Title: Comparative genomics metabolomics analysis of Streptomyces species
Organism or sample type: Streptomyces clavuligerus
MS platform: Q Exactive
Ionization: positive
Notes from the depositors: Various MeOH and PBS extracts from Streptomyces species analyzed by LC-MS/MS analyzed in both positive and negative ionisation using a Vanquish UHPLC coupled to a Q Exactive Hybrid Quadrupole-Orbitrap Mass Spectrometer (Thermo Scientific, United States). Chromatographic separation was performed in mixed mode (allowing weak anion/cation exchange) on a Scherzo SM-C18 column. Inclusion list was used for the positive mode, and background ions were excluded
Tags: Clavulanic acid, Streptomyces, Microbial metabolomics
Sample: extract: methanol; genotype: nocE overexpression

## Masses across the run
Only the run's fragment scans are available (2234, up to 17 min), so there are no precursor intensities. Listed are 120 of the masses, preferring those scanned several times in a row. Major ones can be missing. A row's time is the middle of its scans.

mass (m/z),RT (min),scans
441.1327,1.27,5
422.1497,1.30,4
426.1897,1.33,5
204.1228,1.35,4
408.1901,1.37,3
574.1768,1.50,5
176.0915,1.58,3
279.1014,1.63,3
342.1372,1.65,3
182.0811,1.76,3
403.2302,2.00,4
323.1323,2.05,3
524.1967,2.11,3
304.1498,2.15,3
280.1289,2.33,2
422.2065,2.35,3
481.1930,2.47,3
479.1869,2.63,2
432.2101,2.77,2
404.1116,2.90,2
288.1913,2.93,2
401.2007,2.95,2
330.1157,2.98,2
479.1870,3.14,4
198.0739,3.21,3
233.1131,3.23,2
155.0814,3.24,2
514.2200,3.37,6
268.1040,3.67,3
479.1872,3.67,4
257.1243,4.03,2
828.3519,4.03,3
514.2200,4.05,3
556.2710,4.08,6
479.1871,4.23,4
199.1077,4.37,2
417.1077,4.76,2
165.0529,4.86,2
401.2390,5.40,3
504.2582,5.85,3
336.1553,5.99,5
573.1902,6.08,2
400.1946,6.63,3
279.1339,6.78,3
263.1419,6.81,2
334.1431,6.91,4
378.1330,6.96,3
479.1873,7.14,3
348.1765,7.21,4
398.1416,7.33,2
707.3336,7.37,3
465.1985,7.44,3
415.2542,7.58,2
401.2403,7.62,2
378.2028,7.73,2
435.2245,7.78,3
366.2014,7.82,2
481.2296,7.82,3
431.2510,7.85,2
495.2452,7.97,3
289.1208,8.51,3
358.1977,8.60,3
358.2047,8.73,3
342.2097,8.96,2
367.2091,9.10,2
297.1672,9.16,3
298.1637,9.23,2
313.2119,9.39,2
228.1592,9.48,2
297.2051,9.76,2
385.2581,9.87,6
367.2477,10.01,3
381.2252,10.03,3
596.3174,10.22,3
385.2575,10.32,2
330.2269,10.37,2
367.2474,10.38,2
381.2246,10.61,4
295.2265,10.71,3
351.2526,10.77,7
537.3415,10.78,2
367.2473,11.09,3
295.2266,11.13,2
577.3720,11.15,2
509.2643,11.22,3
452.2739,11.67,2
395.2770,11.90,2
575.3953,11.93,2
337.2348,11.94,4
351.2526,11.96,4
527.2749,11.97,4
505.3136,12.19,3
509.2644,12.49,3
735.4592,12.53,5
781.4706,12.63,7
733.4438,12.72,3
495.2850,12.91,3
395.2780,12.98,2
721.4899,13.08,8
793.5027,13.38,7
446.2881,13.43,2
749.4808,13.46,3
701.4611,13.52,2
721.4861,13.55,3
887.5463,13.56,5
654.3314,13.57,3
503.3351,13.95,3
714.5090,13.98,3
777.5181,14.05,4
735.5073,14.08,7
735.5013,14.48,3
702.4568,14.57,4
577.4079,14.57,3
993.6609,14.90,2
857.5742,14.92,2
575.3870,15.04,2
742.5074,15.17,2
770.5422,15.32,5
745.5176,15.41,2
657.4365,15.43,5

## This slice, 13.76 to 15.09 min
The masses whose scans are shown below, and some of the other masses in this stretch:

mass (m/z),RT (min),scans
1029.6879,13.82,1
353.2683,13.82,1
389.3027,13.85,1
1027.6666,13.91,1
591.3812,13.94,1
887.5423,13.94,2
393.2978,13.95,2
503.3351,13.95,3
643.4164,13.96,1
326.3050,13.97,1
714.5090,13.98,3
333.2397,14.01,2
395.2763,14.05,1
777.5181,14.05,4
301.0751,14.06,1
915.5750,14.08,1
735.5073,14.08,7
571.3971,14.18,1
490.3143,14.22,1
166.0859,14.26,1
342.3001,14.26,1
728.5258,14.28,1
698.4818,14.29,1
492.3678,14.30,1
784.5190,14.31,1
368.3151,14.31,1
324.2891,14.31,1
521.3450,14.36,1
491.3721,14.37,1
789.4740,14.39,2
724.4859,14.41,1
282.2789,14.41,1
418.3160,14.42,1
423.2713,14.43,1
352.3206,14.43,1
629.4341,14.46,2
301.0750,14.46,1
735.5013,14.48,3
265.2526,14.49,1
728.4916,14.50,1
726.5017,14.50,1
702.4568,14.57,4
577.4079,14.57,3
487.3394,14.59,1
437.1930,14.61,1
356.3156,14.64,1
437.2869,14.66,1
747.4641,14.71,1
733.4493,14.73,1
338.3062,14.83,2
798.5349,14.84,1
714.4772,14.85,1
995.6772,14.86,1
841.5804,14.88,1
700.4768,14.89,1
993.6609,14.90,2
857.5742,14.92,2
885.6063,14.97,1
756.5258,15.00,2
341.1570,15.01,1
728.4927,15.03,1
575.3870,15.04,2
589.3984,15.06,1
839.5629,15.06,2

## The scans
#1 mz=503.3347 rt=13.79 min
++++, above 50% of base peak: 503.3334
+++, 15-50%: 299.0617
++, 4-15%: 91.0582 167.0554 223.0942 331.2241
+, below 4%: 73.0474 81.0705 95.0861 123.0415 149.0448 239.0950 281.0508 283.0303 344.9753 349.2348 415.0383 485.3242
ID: Likely siloxane background ion. Estimated probability 0.95.

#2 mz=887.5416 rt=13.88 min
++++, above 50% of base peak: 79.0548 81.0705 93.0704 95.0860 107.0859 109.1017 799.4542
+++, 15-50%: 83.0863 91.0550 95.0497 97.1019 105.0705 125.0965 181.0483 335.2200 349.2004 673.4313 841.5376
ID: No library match. No formula scored well. Mass differences fit CH2O2 to 841.5376. Fragments with one fitting formula: 125.0965 C8H13O+, 109.1017 C8H13+, 107.0859 C8H11+, 105.0705 C8H9+, 97.1019 C7H13+, 95.0860 C7H11+, 95.0497 C6H7O+, 93.0704 C7H9+, 83.0863 C6H11+, 81.0705 C6H9+, 79.0548 C6H7+.

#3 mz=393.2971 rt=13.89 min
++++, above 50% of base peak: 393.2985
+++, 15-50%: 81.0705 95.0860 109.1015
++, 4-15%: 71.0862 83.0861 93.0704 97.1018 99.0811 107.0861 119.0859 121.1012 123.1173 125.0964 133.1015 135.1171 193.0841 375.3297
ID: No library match. No formula scored well. Fragments with one fitting formula: 135.1171 C10H15+, 133.1015 C10H13+, 125.0964 C8H13O+, 123.1173 C9H15+, 121.1012 C9H13+, 119.0859 C9H11+, 109.1015 C8H13+, 107.0861 C8H11+, 99.0811 C6H11O+, 97.1018 C7H13+, 95.0860 C7H11+, 93.0704 C7H9+, 83.0861 C6H11+, 81.0705 C6H9+, 71.0862 C5H11+.

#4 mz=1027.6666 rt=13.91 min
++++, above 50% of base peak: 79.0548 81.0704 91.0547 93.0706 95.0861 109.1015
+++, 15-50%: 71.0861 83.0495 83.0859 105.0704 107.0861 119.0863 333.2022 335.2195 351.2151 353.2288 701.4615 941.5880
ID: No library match. No formula scored well. Fragments with one fitting formula: 119.0863 C9H11+, 109.1015 C8H13+, 107.0861 C8H11+, 105.0704 C8H9+, 95.0861 C7H11+, 93.0706 C7H9+, 91.0547 C7H7+, 83.0859 C6H11+, 83.0495 C5H7O+, 81.0704 C6H9+, 79.0548 C6H7+, 71.0861 C5H11+. Often a marker: 91.0547 (benzyl or tropylium); isomers are possible.

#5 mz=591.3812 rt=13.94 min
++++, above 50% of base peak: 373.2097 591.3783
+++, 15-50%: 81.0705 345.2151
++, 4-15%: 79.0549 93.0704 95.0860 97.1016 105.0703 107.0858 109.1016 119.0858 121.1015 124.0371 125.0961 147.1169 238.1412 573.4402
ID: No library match. No formula scored well. Fragments with one fitting formula: 147.1169 C11H15+, 125.0961 C8H13O+, 121.1015 C9H13+, 119.0858 C9H11+, 109.1016 C8H13+, 107.0858 C8H11+, 105.0703 C8H9+, 97.1016 C7H13+, 95.0860 C7H11+, 93.0704 C7H9+, 81.0705 C6H9+, 79.0549 C6H7+.

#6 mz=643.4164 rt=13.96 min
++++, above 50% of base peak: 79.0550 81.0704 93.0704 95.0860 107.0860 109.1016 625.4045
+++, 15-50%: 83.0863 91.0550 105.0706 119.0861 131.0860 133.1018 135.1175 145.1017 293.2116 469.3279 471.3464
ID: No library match. Tentative formulas, best first: C33H59N2O10+ 0.81. The first would be C33H58N2O10 as [M+H]+. If C33H59N2O10+: assigned product ions: 625.4045 C33H57N2O9+, 471.3464 C30H47O4+, 469.3279 C25H45N2O6+, 293.2116 C18H29O3+, 145.1017 C11H13+, 135.1175 C10H15+, 133.1018 C10H13+, 131.0860 C10H11+, 119.0861 C9H11+, 109.1016 C8H13+, 107.0860 C8H11+, 105.0706 C8H9+, 95.0860 C7H11+, 93.0704 C7H9+, 91.0550 C7H7+, 83.0863 C6H11+, 81.0704 C6H9+, 79.0550 C6H7+.

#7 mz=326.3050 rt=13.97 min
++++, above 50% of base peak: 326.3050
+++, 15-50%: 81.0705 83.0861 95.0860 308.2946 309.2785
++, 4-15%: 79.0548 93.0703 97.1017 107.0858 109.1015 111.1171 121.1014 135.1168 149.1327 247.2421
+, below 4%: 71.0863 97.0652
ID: Tentatively the lipid NAE 18:1 (C20H39NO2, [M+H]+). Estimated probability 0.52.
Peak formulas, by exact mass:
71.0863 C5H11+
79.0548 C6H7+
81.0705 C6H9+
83.0861 C6H11+
93.0703 C7H9+
95.0860 C7H11+
97.0652 C6H9O+
97.1017 C7H13+
107.0858 C8H11+
109.1015 C8H13+
111.1171 C8H15+
121.1014 C9H13+
135.1168 C10H15+
149.1327 C11H17+
247.2421 C18H31+
308.2946 C20H38NO+
309.2785 C20H37O2+
326.3050 precursor

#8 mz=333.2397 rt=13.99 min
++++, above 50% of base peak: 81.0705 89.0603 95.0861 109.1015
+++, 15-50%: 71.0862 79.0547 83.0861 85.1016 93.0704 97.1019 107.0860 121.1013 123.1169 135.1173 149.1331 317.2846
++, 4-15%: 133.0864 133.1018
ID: Best ion formula, uncertain: C19H34NaO3+. This ion alone may not settle the call. Estimated probability 0.89.
Peak formulas, by exact mass:
71.0862 C5H11+
79.0547 C6H7+
81.0705 C6H9+
83.0861 C6H11+
85.1016 C6H13+
93.0704 C7H9+
95.0861 C7H11+
97.1019 C7H13+
107.0860 C8H11+
109.1015 C8H13+
121.1013 C9H13+
123.1169 C9H15+
133.1018 C10H13+
135.1173 C10H15+
149.1331 C11H17+

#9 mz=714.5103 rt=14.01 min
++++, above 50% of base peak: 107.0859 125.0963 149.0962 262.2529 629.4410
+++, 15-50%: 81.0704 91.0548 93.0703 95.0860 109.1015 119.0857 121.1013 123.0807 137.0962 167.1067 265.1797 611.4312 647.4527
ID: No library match. No formula scored well. Fragments with one fitting formula: 149.0962 C10H13O+, 137.0962 C9H13O+, 125.0963 C8H13O+, 123.0807 C8H11O+, 121.1013 C9H13+, 119.0857 C9H11+, 109.1015 C8H13+, 107.0859 C8H11+, 95.0860 C7H11+, 93.0703 C7H9+, 91.0548 C7H7+, 81.0704 C6H9+. Often a marker: 91.0548 (benzyl or tropylium); isomers are possible.

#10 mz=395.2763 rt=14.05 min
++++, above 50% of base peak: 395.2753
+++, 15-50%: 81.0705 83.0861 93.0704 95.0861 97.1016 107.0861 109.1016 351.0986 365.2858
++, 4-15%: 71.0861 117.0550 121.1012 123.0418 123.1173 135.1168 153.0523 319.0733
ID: Best ion formula, uncertain: C19H35N6O3+. This ion alone may not settle the call. Estimated probability 0.89.
Peak formulas, by exact mass:
71.0861 C5H11+
81.0705 C6H9+
83.0861 C6H11+
93.0704 C7H9+
95.0861 C7H11+
97.1016 C7H13+
107.0861 C8H11+
109.1016 C8H13+
117.0550 C5H9O3+
121.1012 C9H13+
123.1173 C9H15+
135.1168 C10H15+
395.2753 precursor

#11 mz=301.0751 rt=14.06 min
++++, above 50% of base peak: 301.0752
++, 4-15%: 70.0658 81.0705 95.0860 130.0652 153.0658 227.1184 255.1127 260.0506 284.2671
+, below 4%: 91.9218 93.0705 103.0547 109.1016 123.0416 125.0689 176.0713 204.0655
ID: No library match. No formula scored well. Fragments with one fitting formula: 130.0652 C9H8N+, 109.1016 C8H13+, 103.0547 C8H7+, 95.0860 C7H11+, 93.0705 C7H9+, 81.0705 C6H9+, 70.0658 C4H8N+. Often a marker: 130.0652 (indole methylene), 70.0658 (proline immonium); isomers are possible.

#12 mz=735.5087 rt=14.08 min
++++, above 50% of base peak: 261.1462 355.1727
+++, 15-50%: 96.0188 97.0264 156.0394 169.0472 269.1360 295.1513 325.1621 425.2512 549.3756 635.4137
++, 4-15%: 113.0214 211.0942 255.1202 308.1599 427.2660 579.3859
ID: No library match. No formula scored well. Fragments with one fitting formula: 96.0188 C3H2N3O+.

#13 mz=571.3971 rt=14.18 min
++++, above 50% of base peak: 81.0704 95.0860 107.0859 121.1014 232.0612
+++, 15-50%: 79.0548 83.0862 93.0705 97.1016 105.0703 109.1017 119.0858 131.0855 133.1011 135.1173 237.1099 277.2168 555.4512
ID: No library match. No formula scored well. Fragments with one fitting formula: 135.1173 C10H15+, 133.1011 C10H13+, 131.0855 C10H11+, 121.1014 C9H13+, 119.0858 C9H11+, 109.1017 C8H13+, 107.0859 C8H11+, 105.0703 C8H9+, 97.1016 C7H13+, 95.0860 C7H11+, 93.0705 C7H9+, 83.0862 C6H11+, 81.0704 C6H9+, 79.0548 C6H7+.

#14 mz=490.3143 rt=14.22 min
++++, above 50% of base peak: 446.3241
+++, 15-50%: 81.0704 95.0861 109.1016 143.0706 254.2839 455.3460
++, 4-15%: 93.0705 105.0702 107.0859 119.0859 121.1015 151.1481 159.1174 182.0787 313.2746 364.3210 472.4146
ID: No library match. No formula scored well. Mass differences fit CO2 to 446.3241. Fragments with one fitting formula: 159.1174 C12H15+, 151.1481 C11H19+, 143.0706 C7H11O3+, 121.1015 C9H13+, 119.0859 C9H11+, 109.1016 C8H13+, 107.0859 C8H11+, 105.0702 C8H9+, 95.0861 C7H11+, 93.0705 C7H9+, 81.0704 C6H9+.

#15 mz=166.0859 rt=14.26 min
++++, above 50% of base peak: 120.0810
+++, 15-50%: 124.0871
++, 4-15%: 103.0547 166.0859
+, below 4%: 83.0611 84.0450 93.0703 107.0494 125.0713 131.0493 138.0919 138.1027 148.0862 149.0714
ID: [M+H]+ of C9H11NO2; best candidate, uncertain: Phenylalanine, NC(Cc1ccccc1)C(=O)O. Estimated probability 0.64.
Candidates for C9H11NO2 [M+H]+, with the chance of each:
0.64 Phenylalanine, NC(Cc1ccccc1)C(=O)O
0.36 none of these
Peak formulas, by exact mass:
103.0547 C8H7+
120.0810 C8H10N+
166.0859 precursor

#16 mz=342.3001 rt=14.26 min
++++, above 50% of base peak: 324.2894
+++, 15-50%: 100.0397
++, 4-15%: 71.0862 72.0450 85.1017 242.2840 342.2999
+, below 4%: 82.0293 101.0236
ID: [M+H]+ of C20H39NO3; probably 4-(hexadecylamino)-4-oxobutanoic acid, CCCCCCCCCCCCCCCCNC(=O)CCC(=O)O or a near isomer. Estimated probability 0.72.
Peak formulas, by exact mass:
71.0862 C5H11+
72.0450 C3H6NO+
85.1017 C6H13+
100.0397 C4H6NO2+
242.2840 C16H36N+
324.2894 C20H38NO2+
342.2999 precursor

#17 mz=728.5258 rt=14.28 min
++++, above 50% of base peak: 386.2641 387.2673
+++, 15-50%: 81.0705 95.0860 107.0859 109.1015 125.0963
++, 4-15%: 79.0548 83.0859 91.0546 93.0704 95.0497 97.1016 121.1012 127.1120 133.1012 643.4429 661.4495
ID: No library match. No formula scored well. Fragments with one fitting formula: 133.1012 C10H13+, 127.1120 C8H15O+, 125.0963 C8H13O+, 121.1012 C9H13+, 109.1015 C8H13+, 107.0859 C8H11+, 97.1016 C7H13+, 95.0860 C7H11+, 95.0497 C6H7O+, 93.0704 C7H9+, 91.0546 C7H7+, 83.0859 C6H11+, 81.0705 C6H9+, 79.0548 C6H7+.

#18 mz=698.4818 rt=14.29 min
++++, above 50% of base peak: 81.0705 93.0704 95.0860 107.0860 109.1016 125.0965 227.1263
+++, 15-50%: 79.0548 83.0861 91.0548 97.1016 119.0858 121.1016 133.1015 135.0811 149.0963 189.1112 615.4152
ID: Best ion formula, uncertain: C38H68NO10+. This scan alone may not settle the call. Estimated probability 0.80.
Peak formulas, by exact mass:
79.0548 C6H7+
81.0705 C6H9+
83.0861 C6H11+
91.0548 C7H7+
93.0704 C7H9+
95.0860 C7H11+
97.1016 C7H13+
107.0860 C8H11+
109.1016 C8H13+
119.0858 C9H11+
121.1016 C9H13+
125.0965 C8H13O+
133.1015 C10H13+
135.0811 C9H11O+
149.0963 C10H13O+
615.4152 C36H57NO7+•

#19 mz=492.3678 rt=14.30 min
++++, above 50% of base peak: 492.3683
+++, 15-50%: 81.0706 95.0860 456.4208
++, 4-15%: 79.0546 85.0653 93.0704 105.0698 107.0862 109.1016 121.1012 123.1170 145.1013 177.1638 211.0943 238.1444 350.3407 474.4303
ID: Best ion formula, uncertain: C29H50NO5+. Estimated probability 0.81.
Candidates for C29H49NO5 [M+H]+, with the chance of each:
0.38 Lipstatin, CCCCCC=CCC=CCC(CC1OC(=O)C1CCCCCC)OC(=O)C(CC(C)C)NC=O
0.62 none of these
Peak formulas, by exact mass:
79.0546 C6H7+
81.0706 C6H9+
85.0653 C5H9O+
93.0704 C7H9+
95.0860 C7H11+
105.0698 C8H9+
107.0862 C8H11+
109.1016 C8H13+
121.1012 C9H13+
123.1170 C9H15+
145.1013 C11H13+
177.1638 C13H21+
238.1444 C13H20NO3+
492.3683 precursor

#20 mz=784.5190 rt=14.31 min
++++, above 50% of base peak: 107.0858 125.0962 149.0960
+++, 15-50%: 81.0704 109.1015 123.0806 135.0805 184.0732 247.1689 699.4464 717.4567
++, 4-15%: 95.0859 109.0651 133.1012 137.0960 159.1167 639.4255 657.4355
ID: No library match. No formula scored well. Fragments with one fitting formula: 159.1167 C12H15+, 149.0960 C10H13O+, 137.0960 C9H13O+, 135.0805 C9H11O+, 133.1012 C10H13+, 125.0962 C8H13O+, 123.0806 C8H11O+, 109.1015 C8H13+, 109.0651 C7H9O+, 107.0858 C8H11+, 95.0859 C7H11+, 81.0704 C6H9+.

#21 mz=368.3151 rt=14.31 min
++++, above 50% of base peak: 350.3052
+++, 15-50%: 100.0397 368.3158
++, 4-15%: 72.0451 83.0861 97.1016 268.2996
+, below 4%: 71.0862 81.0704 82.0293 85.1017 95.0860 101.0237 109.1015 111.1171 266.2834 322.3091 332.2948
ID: [M+H]+ of C22H41NO3; probably 4-[[(Z)-octadec-9-enyl]amino]-4-oxobutanoic acid, CCCCCCCCC=CCCCCCCCCNC(=O)CCC(=O)O or a near isomer. Estimated probability 0.72.
Peak formulas, by exact mass:
72.0451 C3H6NO+
83.0861 C6H11+
97.1016 C7H13+
100.0397 C4H6NO2+
268.2996 C18H38N+
350.3052 C22H40NO2+
368.3158 precursor

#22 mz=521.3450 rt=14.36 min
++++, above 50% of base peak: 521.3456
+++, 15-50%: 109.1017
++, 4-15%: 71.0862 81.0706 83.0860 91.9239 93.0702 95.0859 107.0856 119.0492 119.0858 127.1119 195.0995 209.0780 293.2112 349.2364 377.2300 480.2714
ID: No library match. No formula scored well. Fragments with one fitting formula: 127.1119 C8H15O+, 119.0858 C9H11+, 109.1017 C8H13+, 107.0856 C8H11+, 95.0859 C7H11+, 93.0702 C7H9+, 83.0860 C6H11+, 81.0706 C6H9+, 71.0862 C5H11+.

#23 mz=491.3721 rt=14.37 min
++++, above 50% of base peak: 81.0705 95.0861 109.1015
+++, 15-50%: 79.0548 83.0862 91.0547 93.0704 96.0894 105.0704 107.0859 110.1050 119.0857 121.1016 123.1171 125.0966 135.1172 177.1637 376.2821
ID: Best ion formula, uncertain: C30H51O5+. Estimated probability 0.78.
Peak formulas, by exact mass:
79.0548 C6H7+
81.0705 C6H9+
83.0862 C6H11+
91.0547 C7H7+
93.0704 C7H9+
95.0861 C7H11+
105.0704 C8H9+
107.0859 C8H11+
109.1015 C8H13+
119.0857 C9H11+
121.1016 C9H13+
123.1171 C9H15+
125.0966 C8H13O+
135.1172 C10H15+
177.1637 C13H21+

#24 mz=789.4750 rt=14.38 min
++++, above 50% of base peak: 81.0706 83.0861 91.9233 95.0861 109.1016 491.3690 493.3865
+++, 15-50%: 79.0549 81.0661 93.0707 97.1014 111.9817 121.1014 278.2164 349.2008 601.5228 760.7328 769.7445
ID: [M+Na]+ of C42H70O12; a weak lead is COC1CC(CC2CCC(C)C(C(C)C(=O)O)O2)OC2(OC(C)(C3CCC(C)(C4OC(C5OC(O)(COC(C)=O)C(C)CC5C)CC4C)O3)CC2C)C1C or something close to it. This ion alone may not settle the call. Estimated probability 0.52.
Peak formulas, by exact mass:
79.0549 C6H7+
81.0706 C6H9+
83.0861 C6H11+
93.0707 C7H9+
95.0861 C7H11+
97.1014 C7H13+
109.1016 C8H13+
121.1014 C9H13+
349.2008 C20H29O5+
493.3865 C28H54NaO5+

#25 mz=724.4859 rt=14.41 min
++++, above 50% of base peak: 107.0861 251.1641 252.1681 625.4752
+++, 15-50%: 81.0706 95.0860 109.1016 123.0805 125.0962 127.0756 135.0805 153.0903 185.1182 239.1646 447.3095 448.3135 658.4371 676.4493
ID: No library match. No formula scored well. Fragments with one fitting formula: 135.0805 C9H11O+, 127.0756 C7H11O2+, 125.0962 C8H13O+, 123.0805 C8H11O+, 109.1016 C8H13+, 107.0861 C8H11+, 95.0860 C7H11+, 81.0706 C6H9+.

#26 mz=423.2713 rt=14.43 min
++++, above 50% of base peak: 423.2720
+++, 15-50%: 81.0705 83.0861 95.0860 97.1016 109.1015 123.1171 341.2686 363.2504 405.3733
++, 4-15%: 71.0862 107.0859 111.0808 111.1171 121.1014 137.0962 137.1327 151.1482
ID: Best ion formula, uncertain: C22H40NaO6+. Estimated probability 0.57.
Peak formulas, by exact mass:
71.0862 C5H11+
81.0705 C6H9+
83.0861 C6H11+
95.0860 C7H11+
97.1016 C7H13+
107.0859 C8H11+
109.1015 C8H13+
111.0808 C7H11O+
111.1171 C8H15+
121.1014 C9H13+
123.1171 C9H15+
137.0962 C9H13O+
137.1327 C10H17+
151.1482 C11H19+
341.2686 C20H37O4+
363.2504 C20H36NaO4+
423.2720 precursor

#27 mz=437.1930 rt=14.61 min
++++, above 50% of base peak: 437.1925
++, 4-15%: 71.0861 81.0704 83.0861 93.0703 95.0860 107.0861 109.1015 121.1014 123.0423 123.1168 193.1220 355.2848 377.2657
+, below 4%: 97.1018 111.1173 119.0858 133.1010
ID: Best ion formula, uncertain: C24H30NaO6+. Estimated probability 0.82.
Peak formulas, by exact mass:
71.0861 C5H11+
81.0704 C6H9+
83.0861 C6H11+
93.0703 C7H9+
95.0860 C7H11+
97.1018 C7H13+
107.0861 C8H11+
109.1015 C8H13+
111.1173 C8H15+
119.0858 C9H11+
121.1014 C9H13+
123.0423 C5H8NaO2+
123.1168 C9H15+
133.1010 C10H13+
193.1220 C12H17O2+
437.1925 precursor

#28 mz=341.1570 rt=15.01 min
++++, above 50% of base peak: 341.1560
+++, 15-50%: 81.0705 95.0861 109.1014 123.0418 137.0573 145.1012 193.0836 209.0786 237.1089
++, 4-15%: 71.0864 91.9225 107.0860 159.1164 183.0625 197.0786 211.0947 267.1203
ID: Best ion formula, uncertain: C15H26NaO7+. Estimated probability 0.61.
Peak formulas, by exact mass:
71.0864 C5H11+
81.0705 C6H9+
95.0861 C7H11+
107.0860 C8H11+
109.1014 C8H13+
123.0418 C5H8NaO2+
137.0573 C6H10NaO2+
145.1012 C11H13+
159.1164 C12H15+
183.0625 C7H12NaO4+
193.0836 C9H14NaO3+
197.0786 C8H14NaO4+
209.0786 C9H14NaO4+
211.0947 C9H16NaO4+
267.1203 C12H20NaO5+
341.1560 precursor

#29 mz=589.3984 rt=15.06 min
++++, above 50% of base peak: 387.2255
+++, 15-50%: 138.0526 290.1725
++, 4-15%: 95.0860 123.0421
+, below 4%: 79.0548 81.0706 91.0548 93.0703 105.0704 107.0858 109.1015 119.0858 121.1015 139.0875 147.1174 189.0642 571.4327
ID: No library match. Tentative formulas, best first: C30H58N2O7P+ 0.09.

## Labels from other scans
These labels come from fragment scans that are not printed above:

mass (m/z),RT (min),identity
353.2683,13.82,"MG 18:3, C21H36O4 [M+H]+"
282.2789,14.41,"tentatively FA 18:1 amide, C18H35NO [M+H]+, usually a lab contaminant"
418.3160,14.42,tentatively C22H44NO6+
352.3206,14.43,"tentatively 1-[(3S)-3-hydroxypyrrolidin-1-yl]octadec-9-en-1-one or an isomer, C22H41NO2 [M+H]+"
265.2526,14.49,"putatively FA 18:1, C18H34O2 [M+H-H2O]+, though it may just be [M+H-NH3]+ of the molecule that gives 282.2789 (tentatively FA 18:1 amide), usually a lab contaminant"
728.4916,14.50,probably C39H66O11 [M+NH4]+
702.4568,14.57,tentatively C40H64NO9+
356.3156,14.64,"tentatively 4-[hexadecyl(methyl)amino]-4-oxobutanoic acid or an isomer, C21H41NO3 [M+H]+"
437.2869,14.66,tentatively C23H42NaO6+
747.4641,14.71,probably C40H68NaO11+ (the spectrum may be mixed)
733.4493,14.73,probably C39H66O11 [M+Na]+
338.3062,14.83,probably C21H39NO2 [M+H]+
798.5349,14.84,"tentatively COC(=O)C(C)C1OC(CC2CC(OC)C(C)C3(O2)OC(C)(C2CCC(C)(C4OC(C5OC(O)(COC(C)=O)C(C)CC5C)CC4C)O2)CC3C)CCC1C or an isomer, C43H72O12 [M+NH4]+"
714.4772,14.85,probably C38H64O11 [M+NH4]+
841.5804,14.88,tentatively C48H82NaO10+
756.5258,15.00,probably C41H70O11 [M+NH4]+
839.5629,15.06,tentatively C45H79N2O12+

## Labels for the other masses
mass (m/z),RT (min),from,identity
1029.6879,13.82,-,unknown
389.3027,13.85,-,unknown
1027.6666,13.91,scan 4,unknown
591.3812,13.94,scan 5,unknown
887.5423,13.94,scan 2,unknown
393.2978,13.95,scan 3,unknown
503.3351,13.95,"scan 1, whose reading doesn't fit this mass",unknown
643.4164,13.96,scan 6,unknown
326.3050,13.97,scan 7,"tentatively NAE 18:1, C20H39NO2 [M+H]+"
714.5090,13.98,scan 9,unknown
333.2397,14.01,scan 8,tentatively C19H34NaO3+
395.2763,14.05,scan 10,tentatively C19H35N6O3+
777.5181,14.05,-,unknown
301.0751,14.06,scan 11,unknown
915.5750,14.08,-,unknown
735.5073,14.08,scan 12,unknown
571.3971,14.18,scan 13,unknown
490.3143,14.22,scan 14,unknown
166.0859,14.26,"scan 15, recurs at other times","tentatively Phenylalanine, C9H11NO2 [M+H]+ (perhaps background, or a peak's tail)"
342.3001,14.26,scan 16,"likely 4-(hexadecylamino)-4-oxobutanoic acid or an isomer, C20H39NO3 [M+H]+"
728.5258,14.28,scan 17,unknown
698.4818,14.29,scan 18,tentatively C38H68NO10+
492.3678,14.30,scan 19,tentatively C29H50NO5+
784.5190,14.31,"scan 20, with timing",probably [M+NH4]+ of the molecule that gives 789.4740 (C42H70O12)
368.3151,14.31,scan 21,"likely 4-[[(Z)-octadec-9-enyl]amino]-4-oxobutanoic acid or an isomer, C22H41NO3 [M+H]+"
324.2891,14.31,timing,probably [M+H-H2O]+ of the molecule that gives 342.3001 (likely 4-(hexadecylamino)-4-oxobutanoic acid or an isomer)
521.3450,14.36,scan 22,unknown
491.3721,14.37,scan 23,tentatively C30H51O5+
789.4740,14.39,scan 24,"tentatively COC1CC(CC2CCC(C)C(C(C)C(=O)O)O2)OC2(OC(C)(C3CCC(C)(C4OC(C5OC(O)(COC(C)=O)C(C)CC5C)CC4C)O3)CC2C)C1C or an isomer, C42H70O12 [M+Na]+"
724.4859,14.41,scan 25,unknown
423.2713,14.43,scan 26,tentatively C22H40NaO6+
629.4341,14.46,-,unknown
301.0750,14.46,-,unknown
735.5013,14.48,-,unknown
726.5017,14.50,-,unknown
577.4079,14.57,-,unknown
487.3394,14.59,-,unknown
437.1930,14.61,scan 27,tentatively C24H30NaO6+
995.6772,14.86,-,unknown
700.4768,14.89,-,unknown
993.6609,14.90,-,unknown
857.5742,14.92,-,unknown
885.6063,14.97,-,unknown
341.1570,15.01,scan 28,tentatively C15H26NaO7+
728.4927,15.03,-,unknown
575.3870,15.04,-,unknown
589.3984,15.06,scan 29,unknown

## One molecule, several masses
- At 14.26 min, 2 masses probably come from one molecule, likely 4-(hexadecylamino)-4-oxobutanoic acid or an isomer (C20H39NO3): 342.3001 [M+H]+ and 324.2891 [M+H-H2O]+.
- At 14.39 min, 2 masses probably come from one molecule, tentatively COC1CC(CC2CCC(C)C(C(C)C(=O)O)O2)OC2(OC(C)(C3CCC(C)(C4OC(C5OC(O)(COC(C)=O)C(C)CC5C)CC4C)O3)CC2C)C1C or an isomer (C42H70O12): 789.4740 [M+Na]+ and 784.5190 [M+NH4]+.